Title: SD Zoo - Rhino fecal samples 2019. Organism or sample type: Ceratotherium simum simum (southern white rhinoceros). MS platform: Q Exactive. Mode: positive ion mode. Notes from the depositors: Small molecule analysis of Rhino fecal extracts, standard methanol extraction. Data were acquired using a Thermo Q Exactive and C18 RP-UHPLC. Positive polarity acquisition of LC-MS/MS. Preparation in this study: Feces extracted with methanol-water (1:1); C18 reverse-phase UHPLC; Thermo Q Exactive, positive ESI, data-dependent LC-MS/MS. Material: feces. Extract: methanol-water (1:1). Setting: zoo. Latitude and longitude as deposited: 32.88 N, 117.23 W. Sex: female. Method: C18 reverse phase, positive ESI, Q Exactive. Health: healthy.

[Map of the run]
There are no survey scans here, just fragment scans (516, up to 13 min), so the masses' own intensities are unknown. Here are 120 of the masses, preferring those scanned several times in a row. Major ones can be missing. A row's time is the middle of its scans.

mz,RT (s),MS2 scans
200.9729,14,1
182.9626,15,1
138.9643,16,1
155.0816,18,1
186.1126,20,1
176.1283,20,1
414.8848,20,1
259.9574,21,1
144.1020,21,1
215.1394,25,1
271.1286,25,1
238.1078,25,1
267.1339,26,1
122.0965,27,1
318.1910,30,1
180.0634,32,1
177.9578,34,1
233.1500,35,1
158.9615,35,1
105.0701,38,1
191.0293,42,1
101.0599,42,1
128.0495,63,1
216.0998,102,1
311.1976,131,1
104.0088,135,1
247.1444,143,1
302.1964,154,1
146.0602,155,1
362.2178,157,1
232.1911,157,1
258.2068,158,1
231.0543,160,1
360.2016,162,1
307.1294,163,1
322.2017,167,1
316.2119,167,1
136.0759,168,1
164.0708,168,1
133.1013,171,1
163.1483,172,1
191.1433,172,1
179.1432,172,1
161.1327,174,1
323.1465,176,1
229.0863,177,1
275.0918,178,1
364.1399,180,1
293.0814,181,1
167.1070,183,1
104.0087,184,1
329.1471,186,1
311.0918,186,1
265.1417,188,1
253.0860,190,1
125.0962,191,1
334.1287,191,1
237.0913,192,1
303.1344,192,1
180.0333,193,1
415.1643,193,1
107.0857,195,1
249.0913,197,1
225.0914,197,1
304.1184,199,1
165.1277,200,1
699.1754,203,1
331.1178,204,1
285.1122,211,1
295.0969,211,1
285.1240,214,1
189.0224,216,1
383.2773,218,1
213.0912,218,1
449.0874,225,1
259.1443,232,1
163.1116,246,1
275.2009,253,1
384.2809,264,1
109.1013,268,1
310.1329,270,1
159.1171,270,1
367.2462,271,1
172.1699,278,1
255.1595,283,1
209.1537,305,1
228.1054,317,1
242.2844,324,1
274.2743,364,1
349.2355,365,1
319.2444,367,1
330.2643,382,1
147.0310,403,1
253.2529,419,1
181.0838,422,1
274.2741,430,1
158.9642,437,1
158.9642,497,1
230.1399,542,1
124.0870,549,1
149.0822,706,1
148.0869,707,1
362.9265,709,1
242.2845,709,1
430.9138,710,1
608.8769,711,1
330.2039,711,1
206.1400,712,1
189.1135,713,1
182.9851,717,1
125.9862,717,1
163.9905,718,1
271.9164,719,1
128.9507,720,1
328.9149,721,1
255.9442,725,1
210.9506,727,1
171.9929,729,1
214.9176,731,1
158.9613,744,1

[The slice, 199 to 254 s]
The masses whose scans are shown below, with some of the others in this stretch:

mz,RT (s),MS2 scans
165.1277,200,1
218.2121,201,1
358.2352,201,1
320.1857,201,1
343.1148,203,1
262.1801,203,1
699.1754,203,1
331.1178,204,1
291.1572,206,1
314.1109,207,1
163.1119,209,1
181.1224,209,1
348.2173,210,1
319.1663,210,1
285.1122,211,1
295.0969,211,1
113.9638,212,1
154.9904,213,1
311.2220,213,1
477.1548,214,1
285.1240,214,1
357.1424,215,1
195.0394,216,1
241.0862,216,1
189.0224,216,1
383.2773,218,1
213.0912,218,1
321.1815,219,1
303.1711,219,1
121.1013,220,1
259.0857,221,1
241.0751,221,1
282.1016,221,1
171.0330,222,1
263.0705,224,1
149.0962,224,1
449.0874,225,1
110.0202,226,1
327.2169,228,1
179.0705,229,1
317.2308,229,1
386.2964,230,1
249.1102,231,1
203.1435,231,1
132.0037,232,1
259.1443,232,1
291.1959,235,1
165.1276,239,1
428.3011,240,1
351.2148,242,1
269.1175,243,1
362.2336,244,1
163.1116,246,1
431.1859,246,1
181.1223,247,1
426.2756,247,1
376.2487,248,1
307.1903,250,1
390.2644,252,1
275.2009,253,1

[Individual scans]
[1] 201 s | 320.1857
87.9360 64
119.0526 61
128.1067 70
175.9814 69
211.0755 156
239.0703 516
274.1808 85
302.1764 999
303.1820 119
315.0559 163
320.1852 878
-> Likely formula C18H25NO4 ([M+H]+, ion C18H26NO4+). Confidence 0.73.
Assigned peaks:
  128.1067 = C7H14NO+
  274.1808 = C17H24NO2+ (CH2O2 lost)
  302.1764 = C18H24NO3+ (H2O lost)
  320.1852 = C18H26NO4+ (precursor)

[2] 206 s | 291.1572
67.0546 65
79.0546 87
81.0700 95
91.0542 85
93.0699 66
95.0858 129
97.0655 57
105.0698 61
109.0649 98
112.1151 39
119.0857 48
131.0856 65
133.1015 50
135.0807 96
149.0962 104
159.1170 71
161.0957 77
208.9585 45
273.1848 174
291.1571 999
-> By mass alone: 149.0962 C10H13O+, 135.0807 C9H11O+, 133.1015 C10H13+, 119.0857 C9H11+, 109.0649 C7H9O+, 105.0698 C8H9+, 95.0858 C7H11+, 93.0699 C7H9+, 91.0542 C7H7+, 81.0700 C6H9+, 79.0546 C6H7+, 67.0546 C5H7+. No confident formula. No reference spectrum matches.

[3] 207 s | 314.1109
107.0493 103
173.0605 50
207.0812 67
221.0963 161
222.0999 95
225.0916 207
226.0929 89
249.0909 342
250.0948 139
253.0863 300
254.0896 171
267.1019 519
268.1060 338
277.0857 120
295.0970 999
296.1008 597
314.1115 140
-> Best ion formula, uncertain: C18H17O5+. The selected precursor is its M+1 isotope peak. Confidence 0.86.

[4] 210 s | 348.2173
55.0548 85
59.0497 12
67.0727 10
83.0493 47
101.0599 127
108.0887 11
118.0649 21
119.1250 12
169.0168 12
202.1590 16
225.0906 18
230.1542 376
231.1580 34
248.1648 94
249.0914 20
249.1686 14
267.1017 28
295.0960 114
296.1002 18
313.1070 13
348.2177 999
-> Best ion formula, uncertain: C20H30NO4+. Confidence 0.89.
Assigned peaks:
  55.0548 = C4H7+
  83.0493 = C5H7O+
  101.0599 = C5H9O2+
  118.0649 = C8H8N+
  202.1590 = C14H20N+
  230.1542 = C15H20NO+
  248.1648 = C15H22NO2+
  348.2177 = C20H30NO4+ (precursor)
Ranked candidates for C20H30NO4 [M]+:
  O=C(O)CCCCCCCC=Cc1cccc[n+]1CCCCC(=O)O (in silico), p=0.13
  O=C(O)CCCCCCCC=Cc1ccc[n+](CCCCC(=O)O)c1 (in silico), p=0.04
  none of these, p=0.83

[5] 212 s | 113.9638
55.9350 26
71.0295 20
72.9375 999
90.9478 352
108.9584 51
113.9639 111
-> Reads as iron adduct ion (FeC2H4NO+). Confidence 0.97.

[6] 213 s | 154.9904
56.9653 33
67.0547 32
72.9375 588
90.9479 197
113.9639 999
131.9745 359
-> Reads as inorganic or metal-containing ion. Confidence 0.80.

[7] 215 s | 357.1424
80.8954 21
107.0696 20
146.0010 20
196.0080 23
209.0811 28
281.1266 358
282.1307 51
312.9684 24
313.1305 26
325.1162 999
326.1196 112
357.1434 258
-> Likely formula C17H22N2O5 ([M+Na]+, ion C17H22N2NaO5+). Confidence 0.80. Class: Carboxylic acids and derivatives.
Assigned peaks:
  281.1266 = C15H18N2NaO2+ (C2H4O3 lost)
  325.1162 = C16H18N2NaO4+ (CH4O lost)
  357.1434 = C17H22N2NaO5+ (precursor)

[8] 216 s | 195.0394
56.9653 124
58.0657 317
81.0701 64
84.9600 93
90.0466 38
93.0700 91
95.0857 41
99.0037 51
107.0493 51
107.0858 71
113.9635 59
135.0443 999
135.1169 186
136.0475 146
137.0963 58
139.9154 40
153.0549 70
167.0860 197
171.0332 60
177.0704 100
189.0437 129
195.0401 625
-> No confident formula. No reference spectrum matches.

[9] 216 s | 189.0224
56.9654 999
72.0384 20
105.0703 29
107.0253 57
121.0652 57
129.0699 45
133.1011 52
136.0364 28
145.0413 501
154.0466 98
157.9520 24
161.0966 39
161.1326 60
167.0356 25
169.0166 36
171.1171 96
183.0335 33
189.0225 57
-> No confident formula. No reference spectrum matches.

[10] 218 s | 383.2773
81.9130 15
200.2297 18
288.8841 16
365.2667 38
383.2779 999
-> Best ion formula, uncertain: C20H40NaO5+.

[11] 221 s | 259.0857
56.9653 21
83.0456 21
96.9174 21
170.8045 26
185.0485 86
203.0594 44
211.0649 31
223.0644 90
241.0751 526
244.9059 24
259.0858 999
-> Reads as metal adduct ion. Confidence 0.90.

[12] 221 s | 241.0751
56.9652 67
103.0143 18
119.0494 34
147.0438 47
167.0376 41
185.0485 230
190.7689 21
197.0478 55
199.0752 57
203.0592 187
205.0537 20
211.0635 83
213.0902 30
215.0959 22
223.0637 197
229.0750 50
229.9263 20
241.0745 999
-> Neutral losses: H2O to 223.0637, CH2O to 211.0635. No confident formula. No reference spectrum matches.

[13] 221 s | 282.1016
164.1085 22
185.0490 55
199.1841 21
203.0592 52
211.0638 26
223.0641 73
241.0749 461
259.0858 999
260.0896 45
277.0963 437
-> Reads as metal adduct ion. Confidence 0.75.

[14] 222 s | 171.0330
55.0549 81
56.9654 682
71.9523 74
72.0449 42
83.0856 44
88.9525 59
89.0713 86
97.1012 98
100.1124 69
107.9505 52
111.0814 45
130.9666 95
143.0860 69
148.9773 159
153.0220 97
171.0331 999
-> Neutral losses: H2O to 153.0220. No confident formula. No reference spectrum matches.

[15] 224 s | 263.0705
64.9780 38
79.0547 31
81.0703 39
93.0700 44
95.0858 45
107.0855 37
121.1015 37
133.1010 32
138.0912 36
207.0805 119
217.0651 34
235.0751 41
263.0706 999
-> Best ion formula, uncertain: C17H11O3+.

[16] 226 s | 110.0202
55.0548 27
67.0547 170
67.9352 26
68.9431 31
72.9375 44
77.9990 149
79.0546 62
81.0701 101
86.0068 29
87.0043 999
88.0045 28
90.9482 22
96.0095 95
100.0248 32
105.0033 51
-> Reads as inorganic or metal-containing ion. A better scan would help confirm this. Confidence 0.90.

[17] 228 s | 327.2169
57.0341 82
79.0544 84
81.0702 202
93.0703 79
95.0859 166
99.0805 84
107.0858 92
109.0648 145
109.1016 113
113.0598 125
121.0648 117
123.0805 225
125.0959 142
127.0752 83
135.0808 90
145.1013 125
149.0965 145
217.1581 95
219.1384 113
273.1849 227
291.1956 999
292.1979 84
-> Likely formula C18H30O5 ([M+H]+, ion C18H31O5+). Confidence 0.80.
Assigned peaks:
  57.0341 = C3H5O+
  79.0544 = C6H7+
  81.0702 = C6H9+
  93.0703 = C7H9+
  95.0859 = C7H11+
  99.0805 = C6H11O+
  107.0858 = C8H11+
  109.0648 = C7H9O+
  109.1016 = C8H13+
  113.0598 = C6H9O2+
  121.0648 = C8H9O+
  123.0805 = C8H11O+
  125.0959 = C8H13O+
  127.0752 = C7H11O2+
  135.0808 = C9H11O+
  145.1013 = C11H13+
  149.0965 = C10H13O+
  217.1581 = C15H21O+
  273.1849 = C18H25O2+ (3 H2O lost)
  291.1956 = C18H27O3+ (2 H2O lost)

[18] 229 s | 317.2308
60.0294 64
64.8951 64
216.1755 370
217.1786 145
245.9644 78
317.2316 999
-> Likely formula C20H29NO2 ([M+H]+, ion C20H30NO2+). The selected precursor is its M+1 isotope peak. Confidence 0.77.

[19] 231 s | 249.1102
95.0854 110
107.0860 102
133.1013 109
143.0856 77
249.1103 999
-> Best ion formula, uncertain: C12H18NaO4+. A better scan would help confirm this. Confidence 0.85.
Assigned peaks:
  95.0854 = C7H11+
  107.0860 = C8H11+
  133.1013 = C10H13+
  143.0856 = C11H11+
  249.1103 = C12H18NaO4+ (precursor)
Ranked candidates for C12H18O4 [M+Na]+:
  CC(=O)OC1CCC2C(OC(C)=O)CCC12, p=0.22
  (6-acetyloxy-2-bicyclo[2.2.1]heptanyl)methyl acetate, CC(=O)OCC1CC2CC(OC(C)=O)C1C2, p=0.10
  dimethyl bicyclo[2.2.2]octane-1,4-dicarboxylate, COC(=O)C12CCC(C(=O)OC)(CC1)CC2, p=0.03
  none of these, p=0.65

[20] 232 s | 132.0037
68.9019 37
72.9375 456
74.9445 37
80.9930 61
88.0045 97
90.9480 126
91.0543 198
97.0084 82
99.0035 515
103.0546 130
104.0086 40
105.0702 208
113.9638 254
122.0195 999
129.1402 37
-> No confident formula. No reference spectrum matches.

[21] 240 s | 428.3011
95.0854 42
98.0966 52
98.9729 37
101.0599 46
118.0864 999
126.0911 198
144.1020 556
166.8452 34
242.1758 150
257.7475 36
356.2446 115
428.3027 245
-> Best ion formula, uncertain: C23H42NO6+. A better scan would help confirm this. Confidence 0.77.
Assigned peaks:
  95.0854 = C7H11+
  98.0966 = C6H12N+
  101.0599 = C5H9O2+
  118.0864 = C5H12NO2+
  126.0911 = C7H12NO+
  144.1020 = C7H14NO2+
  242.1758 = C13H24NO3+
  356.2446 = C19H34NO5+ (C4H8O lost)
  428.3027 = C23H42NO6+ (precursor)

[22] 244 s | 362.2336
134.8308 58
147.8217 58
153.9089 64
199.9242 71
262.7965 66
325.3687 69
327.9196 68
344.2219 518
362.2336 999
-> Composition C21H32NO4+; not identified further. A better scan would help confirm this. Confidence 0.97.
Assigned peaks:
  344.2219 = C21H30NO3+ (H2O lost)
  362.2336 = C21H32NO4+ (precursor)
Ranked candidates for C21H31NO4 [M+H]+:
  CC(=NO)C1CCC2C3=CC(=O)C4CC(O)C(O)CC4(C)C3CCC21C, p=0.11
  CC(=O)C1CCC2C3=CC(=NO)C4CC(O)C(O)CC4(C)C3CCC12C, p=0.03
  CN1C(=O)C=CC2(C)C3CCC4(C)C(O)C(CC(=O)O)CC4C3CCC12, p=0.03
  CJ-17, CC1CCC2C(C=CC(C)C2(C)C(O)=C2C(=O)C(C(C)O)N(C)C2=O)C1, p=0.03
  none of these, p=0.80

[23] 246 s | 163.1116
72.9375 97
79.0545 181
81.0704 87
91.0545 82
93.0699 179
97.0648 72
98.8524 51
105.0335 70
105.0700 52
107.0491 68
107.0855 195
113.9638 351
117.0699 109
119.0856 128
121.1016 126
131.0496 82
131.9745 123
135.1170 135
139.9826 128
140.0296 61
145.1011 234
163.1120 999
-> Composition C11H15O+; not identified further. Confidence 1.00.
Assigned peaks:
  79.0545 = C6H7+ (C5H8O lost)
  81.0704 = C6H9+ (C5H6O lost)
  91.0545 = C7H7+ (C4H8O lost)
  93.0699 = C7H9+ (C4H6O lost)
  97.0648 = C6H9O+ (C5H6 lost)
  105.0335 = C7H5O+ (C4H10 lost)
  105.0700 = C8H9+ (C3H6O lost)
  107.0491 = C7H7O+ (C4H8 lost)
  107.0855 = C8H11+ (C3H4O lost)
  117.0699 = C9H9+ (C2H6O lost)
  119.0856 = C9H11+ (C2H4O lost)
  121.1016 = C9H13+ (C2H2O lost)
  135.1170 = C10H15+ (CO lost)
  145.1011 = C11H13+ (H2O lost)
  163.1120 = C11H15O+ (precursor)

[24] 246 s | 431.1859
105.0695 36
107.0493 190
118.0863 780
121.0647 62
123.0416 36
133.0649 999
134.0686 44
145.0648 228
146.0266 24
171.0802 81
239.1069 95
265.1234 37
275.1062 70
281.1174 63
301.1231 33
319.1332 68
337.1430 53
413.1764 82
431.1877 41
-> Composition C27H27O5+; not identified further. A better scan would help confirm this. Confidence 0.92.
Assigned peaks:
  107.0493 = C7H7O+
  121.0647 = C8H9O+
  133.0649 = C9H9O+
  145.0648 = C10H9O+
  171.0802 = C12H11O+
  239.1069 = C16H15O2+
  275.1062 = C19H15O2+
  281.1174 = C18H17O3+
  319.1332 = C21H19O3+
  337.1430 = C21H21O4+ (C6H6O lost)
  413.1764 = C27H25O4+ (H2O lost)
  431.1877 = C27H27O5+ (precursor)

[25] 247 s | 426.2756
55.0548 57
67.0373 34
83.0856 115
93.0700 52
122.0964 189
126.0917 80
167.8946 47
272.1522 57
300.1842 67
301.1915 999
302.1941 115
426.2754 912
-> Best ion formula, uncertain: C25H36N3O3+. Confidence 0.69.
Assigned peaks:
  55.0548 = C4H7+
  83.0856 = C6H11+
  93.0700 = C7H9+
  122.0964 = C8H12N+
  126.0917 = C7H12NO+
  301.1915 = C18H25N2O2+
  426.2754 = C25H36N3O3+ (precursor)

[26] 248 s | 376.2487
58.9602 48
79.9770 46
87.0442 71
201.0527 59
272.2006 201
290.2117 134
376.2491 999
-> Best ion formula, uncertain: C22H34NO4+. Confidence 0.70.
Assigned peaks:
  87.0442 = C4H7O2+
  272.2006 = C18H26NO+
  290.2117 = C18H28NO2+ (C4H6O2 lost)
  376.2491 = C22H34NO4+ (precursor)

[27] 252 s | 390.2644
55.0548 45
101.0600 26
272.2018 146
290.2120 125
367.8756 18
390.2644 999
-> Composition C23H36NO4+; not identified further. A better scan would help confirm this. Confidence 0.95.
Assigned peaks:
  55.0548 = C4H7+
  101.0600 = C5H9O2+
  272.2018 = C18H26NO+
  290.2120 = C18H28NO2+
  390.2644 = C23H36NO4+ (precursor)

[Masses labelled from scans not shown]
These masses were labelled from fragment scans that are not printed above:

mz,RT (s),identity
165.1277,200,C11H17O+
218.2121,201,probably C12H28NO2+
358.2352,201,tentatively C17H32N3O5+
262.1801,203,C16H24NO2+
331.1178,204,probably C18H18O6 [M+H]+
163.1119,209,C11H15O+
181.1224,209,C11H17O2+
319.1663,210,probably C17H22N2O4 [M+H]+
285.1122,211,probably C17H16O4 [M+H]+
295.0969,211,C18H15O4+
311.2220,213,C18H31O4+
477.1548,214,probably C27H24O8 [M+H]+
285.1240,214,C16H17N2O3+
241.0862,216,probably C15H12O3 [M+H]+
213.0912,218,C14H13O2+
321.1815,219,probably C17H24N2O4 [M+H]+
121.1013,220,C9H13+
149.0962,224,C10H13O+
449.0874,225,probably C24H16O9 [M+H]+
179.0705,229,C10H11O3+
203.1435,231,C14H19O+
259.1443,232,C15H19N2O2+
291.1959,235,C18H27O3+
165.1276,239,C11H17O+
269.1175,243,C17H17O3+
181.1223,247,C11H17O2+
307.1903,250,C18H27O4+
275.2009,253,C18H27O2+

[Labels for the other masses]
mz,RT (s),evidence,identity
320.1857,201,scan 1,probably C18H25NO4 [M+H]+
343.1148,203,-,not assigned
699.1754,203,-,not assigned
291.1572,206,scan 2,not assigned
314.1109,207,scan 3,perhaps an isotope peak of C18H17O5+
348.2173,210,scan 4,tentatively C20H30NO4+
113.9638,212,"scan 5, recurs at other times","probably an iron adduct ion (perhaps background, or a peak's tail)"
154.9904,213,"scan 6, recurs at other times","probably an inorganic or metal-containing ion (perhaps background, or a peak's tail)"
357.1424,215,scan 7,probably C17H22N2O5 [M+Na]+
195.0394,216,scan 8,not assigned
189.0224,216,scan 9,not assigned
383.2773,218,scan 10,tentatively C20H40NaO5+
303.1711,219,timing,probably [M+H-H2O]+ of the molecule that gives 321.1815 (C17H24N2O4)
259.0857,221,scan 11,probably a metal adduct ion
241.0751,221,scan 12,not assigned
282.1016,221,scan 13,probably a metal adduct ion
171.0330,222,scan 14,not assigned
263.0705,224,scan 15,tentatively C17H11O3+
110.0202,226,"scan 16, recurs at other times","probably an inorganic or metal-containing ion (perhaps background, or a peak's tail)"
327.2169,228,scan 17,probably C18H30O5 [M+H]+
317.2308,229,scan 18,perhaps an isotope peak of C20H30NO2+
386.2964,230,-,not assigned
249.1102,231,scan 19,tentatively C12H18NaO4+
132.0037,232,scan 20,not assigned
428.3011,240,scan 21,tentatively C23H42NO6+
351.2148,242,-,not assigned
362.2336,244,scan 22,probably C21H32NO4+
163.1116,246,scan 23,C11H15O+
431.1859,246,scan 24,probably C27H27O5+
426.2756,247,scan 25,tentatively C25H36N3O3+
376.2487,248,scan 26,tentatively C22H34NO4+
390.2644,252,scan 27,probably C23H36NO4+

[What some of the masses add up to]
- At 219 s, 2 masses probably come from one molecule, C17H24N2O4: 321.1815 [M+H]+ and 303.1711 [M+H-H2O]+.